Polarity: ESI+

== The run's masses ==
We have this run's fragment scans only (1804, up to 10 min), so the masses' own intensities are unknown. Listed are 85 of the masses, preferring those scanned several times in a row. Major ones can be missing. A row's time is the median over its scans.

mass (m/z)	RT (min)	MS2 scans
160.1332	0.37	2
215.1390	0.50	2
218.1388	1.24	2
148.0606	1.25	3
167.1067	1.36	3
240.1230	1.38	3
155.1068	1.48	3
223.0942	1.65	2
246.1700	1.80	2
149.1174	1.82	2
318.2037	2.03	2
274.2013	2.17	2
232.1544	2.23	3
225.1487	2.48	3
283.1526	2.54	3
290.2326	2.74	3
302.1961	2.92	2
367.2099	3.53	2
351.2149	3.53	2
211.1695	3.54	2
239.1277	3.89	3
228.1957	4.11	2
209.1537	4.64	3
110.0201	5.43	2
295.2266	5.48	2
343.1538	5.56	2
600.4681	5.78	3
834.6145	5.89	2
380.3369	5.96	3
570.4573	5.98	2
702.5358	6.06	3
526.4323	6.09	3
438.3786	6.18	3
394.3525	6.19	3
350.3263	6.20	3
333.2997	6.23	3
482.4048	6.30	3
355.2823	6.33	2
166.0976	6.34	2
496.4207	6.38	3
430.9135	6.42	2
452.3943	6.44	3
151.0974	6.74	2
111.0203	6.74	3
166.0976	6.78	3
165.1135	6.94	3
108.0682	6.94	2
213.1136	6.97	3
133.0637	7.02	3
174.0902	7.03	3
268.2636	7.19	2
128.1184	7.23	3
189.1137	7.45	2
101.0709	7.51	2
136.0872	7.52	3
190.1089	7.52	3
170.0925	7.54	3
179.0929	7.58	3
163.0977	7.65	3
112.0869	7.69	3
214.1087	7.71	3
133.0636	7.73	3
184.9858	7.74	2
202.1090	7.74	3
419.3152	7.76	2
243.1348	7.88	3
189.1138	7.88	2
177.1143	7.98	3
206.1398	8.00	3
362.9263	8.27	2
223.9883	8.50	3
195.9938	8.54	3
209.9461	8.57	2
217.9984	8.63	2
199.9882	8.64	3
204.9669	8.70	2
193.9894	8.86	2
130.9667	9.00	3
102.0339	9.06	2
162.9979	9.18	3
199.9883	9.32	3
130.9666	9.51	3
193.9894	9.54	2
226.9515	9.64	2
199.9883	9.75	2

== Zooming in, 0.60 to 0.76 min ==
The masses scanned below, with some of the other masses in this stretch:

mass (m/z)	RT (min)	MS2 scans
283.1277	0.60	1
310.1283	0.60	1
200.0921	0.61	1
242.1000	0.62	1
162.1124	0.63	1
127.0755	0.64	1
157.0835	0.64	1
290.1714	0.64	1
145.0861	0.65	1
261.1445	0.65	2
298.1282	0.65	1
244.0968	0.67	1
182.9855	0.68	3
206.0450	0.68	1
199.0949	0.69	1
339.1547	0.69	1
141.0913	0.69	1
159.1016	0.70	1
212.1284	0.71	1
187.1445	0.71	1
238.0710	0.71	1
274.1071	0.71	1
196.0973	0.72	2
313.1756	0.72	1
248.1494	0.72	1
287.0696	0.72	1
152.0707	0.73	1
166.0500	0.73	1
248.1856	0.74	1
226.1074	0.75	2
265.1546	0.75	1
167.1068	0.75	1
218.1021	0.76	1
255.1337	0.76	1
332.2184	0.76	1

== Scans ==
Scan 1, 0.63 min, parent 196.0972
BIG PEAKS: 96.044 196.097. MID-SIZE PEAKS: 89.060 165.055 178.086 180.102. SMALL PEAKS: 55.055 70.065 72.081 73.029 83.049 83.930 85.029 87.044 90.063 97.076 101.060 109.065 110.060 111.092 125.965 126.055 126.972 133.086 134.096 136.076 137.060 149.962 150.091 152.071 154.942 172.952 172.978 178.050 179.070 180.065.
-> Tentative composition C10H14NO3+. Estimated probability 0.88.
Annotated peaks: 196.097 C10H14NO3+ (precursor); 180.065 C9H10NO3+ (CH4 lost); 179.070 C10H11O3+ (NH3 lost); 178.086 C10H12NO2+ (H2O lost); 165.055 C9H9O3+ (CH5N lost); 152.071 C8H10NO2+ (C2H4O lost); 150.091 C9H12NO+ (CH2O2 lost); 137.060 C8H9O2+ (C2H5NO lost); 136.076 C8H10NO+ (C2H4O2 lost); 134.096 C9H12N+ (CH2O3 lost); 126.055 C6H8NO2+ (C4H6O lost); 110.060 C6H8NO+ (C4H6O2 lost); 109.065 C7H9O+ (C3H5NO2 lost); 101.060 C5H9O2+ (C5H5NO lost); 96.044 C5H6NO+; 89.060 C4H9O2+; 87.044 C4H7O2+; 85.029 C4H5O2+; 83.049 C5H7O+; 73.029 C3H5O2+; 72.081 C4H10N+; 70.065 C4H8N+; 55.055 C4H7+

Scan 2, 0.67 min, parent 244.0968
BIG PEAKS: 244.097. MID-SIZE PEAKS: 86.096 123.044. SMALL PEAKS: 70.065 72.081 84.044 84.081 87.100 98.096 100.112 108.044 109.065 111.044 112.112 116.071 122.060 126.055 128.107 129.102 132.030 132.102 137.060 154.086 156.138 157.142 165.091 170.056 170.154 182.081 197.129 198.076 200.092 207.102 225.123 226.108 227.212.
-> Ion formula C14H14NO3+; adduct and structure open. This scan alone may not settle the call.

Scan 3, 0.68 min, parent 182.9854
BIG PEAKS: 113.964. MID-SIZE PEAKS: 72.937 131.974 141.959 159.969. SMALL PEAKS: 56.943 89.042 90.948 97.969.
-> Likely inorganic or metal-containing ion. Estimated probability 0.80.

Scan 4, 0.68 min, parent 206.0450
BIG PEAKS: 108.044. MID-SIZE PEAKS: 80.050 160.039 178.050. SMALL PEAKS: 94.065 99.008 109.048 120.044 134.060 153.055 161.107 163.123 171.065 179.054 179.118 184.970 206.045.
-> Tentative composition C10H8NO4+. Estimated probability 0.68.
Annotated peaks: 206.045 C10H8NO4+ (precursor); 178.050 C9H8NO3+ (CO lost); 160.039 C9H6NO2+ (CH2O2 lost); 108.044 C6H6NO+ (C4H2O3 lost)
Candidates for C10H7NO4 [M+H]+, with the chance of each: 0.05 N#CCC12C=CC(O1)C1C(=O)OC(=O)C12; 0.05 7-amino-1,6-benzodioxocine-2,5-dione, Nc1cccc2c1OC(=O)C=CC(=O)O2; 0.90 not listed

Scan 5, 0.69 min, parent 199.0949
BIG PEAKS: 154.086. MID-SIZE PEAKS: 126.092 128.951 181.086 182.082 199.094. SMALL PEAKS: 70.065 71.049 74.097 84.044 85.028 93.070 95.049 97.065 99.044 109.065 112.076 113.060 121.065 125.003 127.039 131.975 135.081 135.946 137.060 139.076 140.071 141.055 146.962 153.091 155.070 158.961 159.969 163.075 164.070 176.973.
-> Tentative composition C8H16NaO4+. Another ion of the same compound would help confirm this. Much of the strong signal is not assigned to this ion.

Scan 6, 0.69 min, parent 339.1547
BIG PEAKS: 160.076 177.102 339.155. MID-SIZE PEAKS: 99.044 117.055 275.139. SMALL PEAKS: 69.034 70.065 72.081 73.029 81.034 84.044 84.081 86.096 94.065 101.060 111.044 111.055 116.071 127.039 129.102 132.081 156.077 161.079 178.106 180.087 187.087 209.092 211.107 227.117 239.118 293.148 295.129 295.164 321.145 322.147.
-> Likely formula C16H22N2O6 ([M+H]+, ion C16H23N2O6+). Estimated probability 0.96. Likely class: Indoles and derivatives.
Annotated peaks: 339.155 C16H23N2O6+ (precursor); 321.145 C16H21N2O5+ (H2O lost); 295.129 C14H19N2O5+ (C2H4O lost); 275.139 C15H19N2O3+ (CH2O2 + H2O lost); 239.118 C15H15N2O+; 209.092 C10H13N2O3+; 187.087 C11H11N2O+; 180.087 C6H14NO5+; 177.102 C10H13N2O+; 160.076 C10H10NO+; 132.081 C9H10N+; 129.102 C6H13N2O+; 127.039 C6H7O3+; 117.055 C5H9O3+; 116.071 C5H10NO2+; 111.055 C5H7N2O+; 111.044 C6H7O2+; 99.044 C5H7O2+; 86.096 C5H12N+; 84.081 C5H10N+; 81.034 C5H5O+; 72.081 C4H10N+; 70.065 C4H8N+; 69.034 C4H5O+

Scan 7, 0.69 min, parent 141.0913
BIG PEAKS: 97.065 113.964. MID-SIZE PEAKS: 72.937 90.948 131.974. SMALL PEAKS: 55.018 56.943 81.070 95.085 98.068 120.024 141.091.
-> Ion formula C8H13O2+; adduct and structure open. Much of the strong signal is not assigned to this ion.

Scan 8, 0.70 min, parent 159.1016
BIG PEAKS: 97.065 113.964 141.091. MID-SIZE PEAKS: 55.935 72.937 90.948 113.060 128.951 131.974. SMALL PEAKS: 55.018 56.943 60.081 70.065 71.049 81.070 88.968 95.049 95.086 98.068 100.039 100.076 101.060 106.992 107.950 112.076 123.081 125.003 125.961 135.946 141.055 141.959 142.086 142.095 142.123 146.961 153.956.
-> Likely formula C8H14O3 ([M+H]+, ion C8H15O3+). Much of the strong signal is not assigned to this ion.

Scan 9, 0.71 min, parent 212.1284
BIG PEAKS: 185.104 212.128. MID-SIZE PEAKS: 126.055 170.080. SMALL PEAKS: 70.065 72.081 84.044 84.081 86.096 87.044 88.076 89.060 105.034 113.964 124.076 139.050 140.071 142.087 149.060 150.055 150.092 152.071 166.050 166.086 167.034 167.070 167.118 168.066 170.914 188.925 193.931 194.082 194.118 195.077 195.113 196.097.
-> Tentative composition C11H18NO3+. Another ion of the same compound would help confirm this.

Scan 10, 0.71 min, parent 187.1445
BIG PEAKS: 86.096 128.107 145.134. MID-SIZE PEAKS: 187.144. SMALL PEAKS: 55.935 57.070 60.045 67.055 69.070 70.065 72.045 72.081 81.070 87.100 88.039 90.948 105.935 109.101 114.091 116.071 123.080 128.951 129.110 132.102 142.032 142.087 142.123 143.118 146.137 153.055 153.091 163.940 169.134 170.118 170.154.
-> Level 2: N-(5-acetamidopentyl)acetamide | C9H18N2O2 | [M+H]+ | CC(=O)NCCCCCNC(C)=O. Compound class: Organic acids and derivatives > Carboxylic acids and derivatives.
Annotated peaks: 187.144 C9H19N2O2+ (precursor); 169.134 C9H17N2O+ (H2O lost); 145.134 C7H17N2O+ (C2H2O lost); 128.107 C7H14NO+ (C2H5NO lost); 114.091 C6H12NO+ (C3H7NO lost); 86.096 C5H12N+; 72.045 C3H6NO+; 69.070 C5H9+; 60.045 C2H6NO+

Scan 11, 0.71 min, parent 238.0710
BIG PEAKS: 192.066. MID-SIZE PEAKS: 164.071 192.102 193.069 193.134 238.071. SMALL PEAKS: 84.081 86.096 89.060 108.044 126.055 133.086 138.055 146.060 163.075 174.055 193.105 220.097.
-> Likely formula C11H11NO5 ([M+H]+, ion C11H12NO5+). Estimated probability 0.93.
Annotated peaks: 238.071 C11H12NO5+ (precursor); 192.066 C10H10NO3+ (CH2O2 lost); 164.071 C9H10NO2+ (C2H2O3 lost); 126.055 C6H8NO2+; 108.044 C6H6NO+

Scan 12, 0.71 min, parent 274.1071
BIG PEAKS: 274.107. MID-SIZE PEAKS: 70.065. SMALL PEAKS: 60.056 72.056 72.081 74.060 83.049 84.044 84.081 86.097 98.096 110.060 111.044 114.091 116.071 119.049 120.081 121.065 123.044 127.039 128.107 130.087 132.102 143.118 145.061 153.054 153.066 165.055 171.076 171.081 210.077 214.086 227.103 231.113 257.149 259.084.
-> Tentative composition C15H16NO4+. Estimated probability 0.68.
Annotated peaks: 274.107 C15H16NO4+ (precursor); 259.084 C14H13NO4+•; 214.086 C13H12NO2+ (C2H4O2 lost); 210.077 C10H12NO4+ (C5H4 lost); 171.081 C12H11O+; 165.055 C9H9O3+; 153.054 C8H9O3+; 127.039 C6H7O3+; 123.044 C7H7O2+; 121.065 C8H9O+; 120.081 C8H10N+; 119.049 C8H7O+; 116.071 C5H10NO2+; 111.044 C6H7O2+; 110.060 C6H8NO+; 84.081 C5H10N+; 84.044 C4H6NO+; 83.049 C5H7O+; 74.060 C3H8NO+; 72.081 C4H10N+; 70.065 C4H8N+

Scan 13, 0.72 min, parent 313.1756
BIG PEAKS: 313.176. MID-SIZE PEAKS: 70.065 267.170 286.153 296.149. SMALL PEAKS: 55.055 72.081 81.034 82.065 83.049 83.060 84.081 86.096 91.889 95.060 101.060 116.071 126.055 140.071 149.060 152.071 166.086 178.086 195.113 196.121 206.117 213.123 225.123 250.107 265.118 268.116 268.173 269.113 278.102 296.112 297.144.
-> Likely formula C15H24N2O5 ([M+H]+, ion C15H25N2O5+). Estimated probability 0.74.
Annotated peaks: 313.176 C15H25N2O5+ (precursor); 297.144 C14H21N2O5+ (CH4 lost); 296.149 C15H22NO5+ (NH3 lost); 286.153 C13H22N2O5+•; 269.113 C12H17N2O5+ (C3H8 lost); 267.170 C14H23N2O3+ (CH2O2 lost); 265.118 C13H17N2O4+; 250.107 C13H16NO4+; 225.123 C11H17N2O3+ (C4H8O2 lost); 213.123 C10H17N2O3+; 206.117 C12H16NO2+; 196.121 C10H16N2O2+•; 195.113 C10H15N2O2+; 178.086 C10H12NO2+; 166.086 C9H12NO2+; 152.071 C8H10NO2+; 149.060 C9H9O2+; 140.071 C7H10NO2+; 126.055 C6H8NO2+; 116.071 C5H10NO2+; 101.060 C5H9O2+; 95.060 C5H7N2+; 86.096 C5H12N+; 84.081 C5H10N+; 83.060 C4H7N2+; 83.049 C5H7O+; 82.065 C5H8N+; 81.034 C5H5O+; 72.081 C4H10N+; 70.065 C4H8N+; 55.055 C4H7+

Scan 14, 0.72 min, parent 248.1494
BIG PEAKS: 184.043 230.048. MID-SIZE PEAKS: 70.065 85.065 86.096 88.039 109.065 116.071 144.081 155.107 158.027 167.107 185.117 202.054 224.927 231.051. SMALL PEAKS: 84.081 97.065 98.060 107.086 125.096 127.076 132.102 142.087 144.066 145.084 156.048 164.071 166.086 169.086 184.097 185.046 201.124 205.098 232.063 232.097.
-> Ion formula C11H22NO5+; adduct and structure open. This scan alone may not settle the call.

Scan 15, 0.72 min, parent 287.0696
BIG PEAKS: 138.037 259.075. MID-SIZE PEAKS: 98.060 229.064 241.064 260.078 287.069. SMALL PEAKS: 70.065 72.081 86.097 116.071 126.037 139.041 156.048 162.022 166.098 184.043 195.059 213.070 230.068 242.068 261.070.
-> Likely formula C11H14N2O5S ([M+H]+, ion C11H15N2O5S+). Estimated probability 0.74.
Annotated peaks: 287.069 C11H15N2O5S+ (precursor); 259.075 C10H15N2O4S+ (CO lost); 241.064 C10H13N2O3S+ (CH2O2 lost); 229.064 C9H13N2O3S+ (C2H2O2 lost); 195.059 C9H11N2OS+ (C2H4O4 lost); 156.048 C7H10NOS+; 138.037 C7H8NS+; 126.037 C6H8NS+; 98.060 C5H8NO+

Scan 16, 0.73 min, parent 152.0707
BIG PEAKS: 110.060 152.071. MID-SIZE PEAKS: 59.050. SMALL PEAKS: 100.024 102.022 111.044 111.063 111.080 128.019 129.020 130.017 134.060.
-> [M+H]+ of C8H9NO2; best candidate, uncertain: Acetaminophen, CC(=O)Nc1ccc(O)cc1. Estimated probability 0.60. Likely class: Phenols.
Annotated peaks: 152.071 C8H10NO2+ (precursor); 110.060 C6H8NO+ (C2H2O lost); 59.050 C3H7O+ (C5H3NO lost)
Candidates for C8H9NO2 [M+H]+, with the chance of each: 0.60 Acetaminophen, CC(=O)Nc1ccc(O)cc1; 0.40 not listed

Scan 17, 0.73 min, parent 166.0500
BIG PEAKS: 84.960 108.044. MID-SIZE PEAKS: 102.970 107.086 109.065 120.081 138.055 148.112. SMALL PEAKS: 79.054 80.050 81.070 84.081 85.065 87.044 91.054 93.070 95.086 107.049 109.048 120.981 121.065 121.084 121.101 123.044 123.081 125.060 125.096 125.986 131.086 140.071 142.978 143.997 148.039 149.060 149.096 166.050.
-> Likely formula C8H7NO3 ([M+H]+, ion C8H8NO3+). Much of the strong signal is not assigned to this ion.

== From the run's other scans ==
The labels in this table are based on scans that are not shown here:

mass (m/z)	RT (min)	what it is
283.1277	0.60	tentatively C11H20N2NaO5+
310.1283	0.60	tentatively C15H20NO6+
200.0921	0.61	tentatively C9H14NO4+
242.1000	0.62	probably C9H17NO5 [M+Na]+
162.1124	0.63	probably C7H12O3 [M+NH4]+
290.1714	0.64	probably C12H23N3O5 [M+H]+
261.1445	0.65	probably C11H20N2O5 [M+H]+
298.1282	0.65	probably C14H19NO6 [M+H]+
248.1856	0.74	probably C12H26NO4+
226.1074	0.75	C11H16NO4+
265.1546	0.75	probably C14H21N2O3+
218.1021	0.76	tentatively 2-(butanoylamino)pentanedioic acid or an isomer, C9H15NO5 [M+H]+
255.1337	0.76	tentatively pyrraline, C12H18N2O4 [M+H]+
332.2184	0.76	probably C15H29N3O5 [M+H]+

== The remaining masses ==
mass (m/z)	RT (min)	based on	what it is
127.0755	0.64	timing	probably [M+H-H2O]+ of the molecule that gives 162.1124 (C7H12O3)
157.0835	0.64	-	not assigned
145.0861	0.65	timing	probably [M+H]+ of the molecule that gives 162.1124 (C7H12O3)
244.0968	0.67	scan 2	probably C14H14NO3+
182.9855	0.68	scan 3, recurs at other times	probably an inorganic or metal-containing ion (perhaps background, or a peak's tail)
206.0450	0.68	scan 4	tentatively C10H8NO4+
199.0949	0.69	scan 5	tentatively C8H16NaO4+ (the spectrum may be mixed)
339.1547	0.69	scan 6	probably C16H22N2O6 [M+H]+
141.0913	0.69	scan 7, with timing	probably [M+H-H2O]+ of the molecule that gives 159.1016 (C8H14O3)
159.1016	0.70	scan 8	probably C8H14O3 [M+H]+ (the spectrum may be mixed)
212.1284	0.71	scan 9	tentatively C11H18NO3+
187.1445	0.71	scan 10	putatively N-(5-acetamidopentyl)acetamide, C9H18N2O2 [M+H]+
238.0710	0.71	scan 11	probably C11H11NO5 [M+H]+
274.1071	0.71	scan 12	tentatively C15H16NO4+
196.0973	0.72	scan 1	tentatively C10H14NO3+
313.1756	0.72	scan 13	probably C15H24N2O5 [M+H]+
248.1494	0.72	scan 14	probably C11H22NO5+
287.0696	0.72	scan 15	probably C11H14N2O5S [M+H]+
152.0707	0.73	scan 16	tentatively Acetaminophen, C8H9NO2 [M+H]+
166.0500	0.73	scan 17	probably C8H7NO3 [M+H]+ (the spectrum may be mixed)
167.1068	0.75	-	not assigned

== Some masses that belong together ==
- At 0.63 min, 3 masses probably come from one molecule, C7H12O3: 162.1124 [M+NH4]+, 145.0861 [M+H]+ and 127.0755 [M+H-H2O]+.
- At 0.70 min, 2 masses probably come from one molecule, C8H14O3: 159.1016 [M+H]+ and 141.0913 [M+H-H2O]+.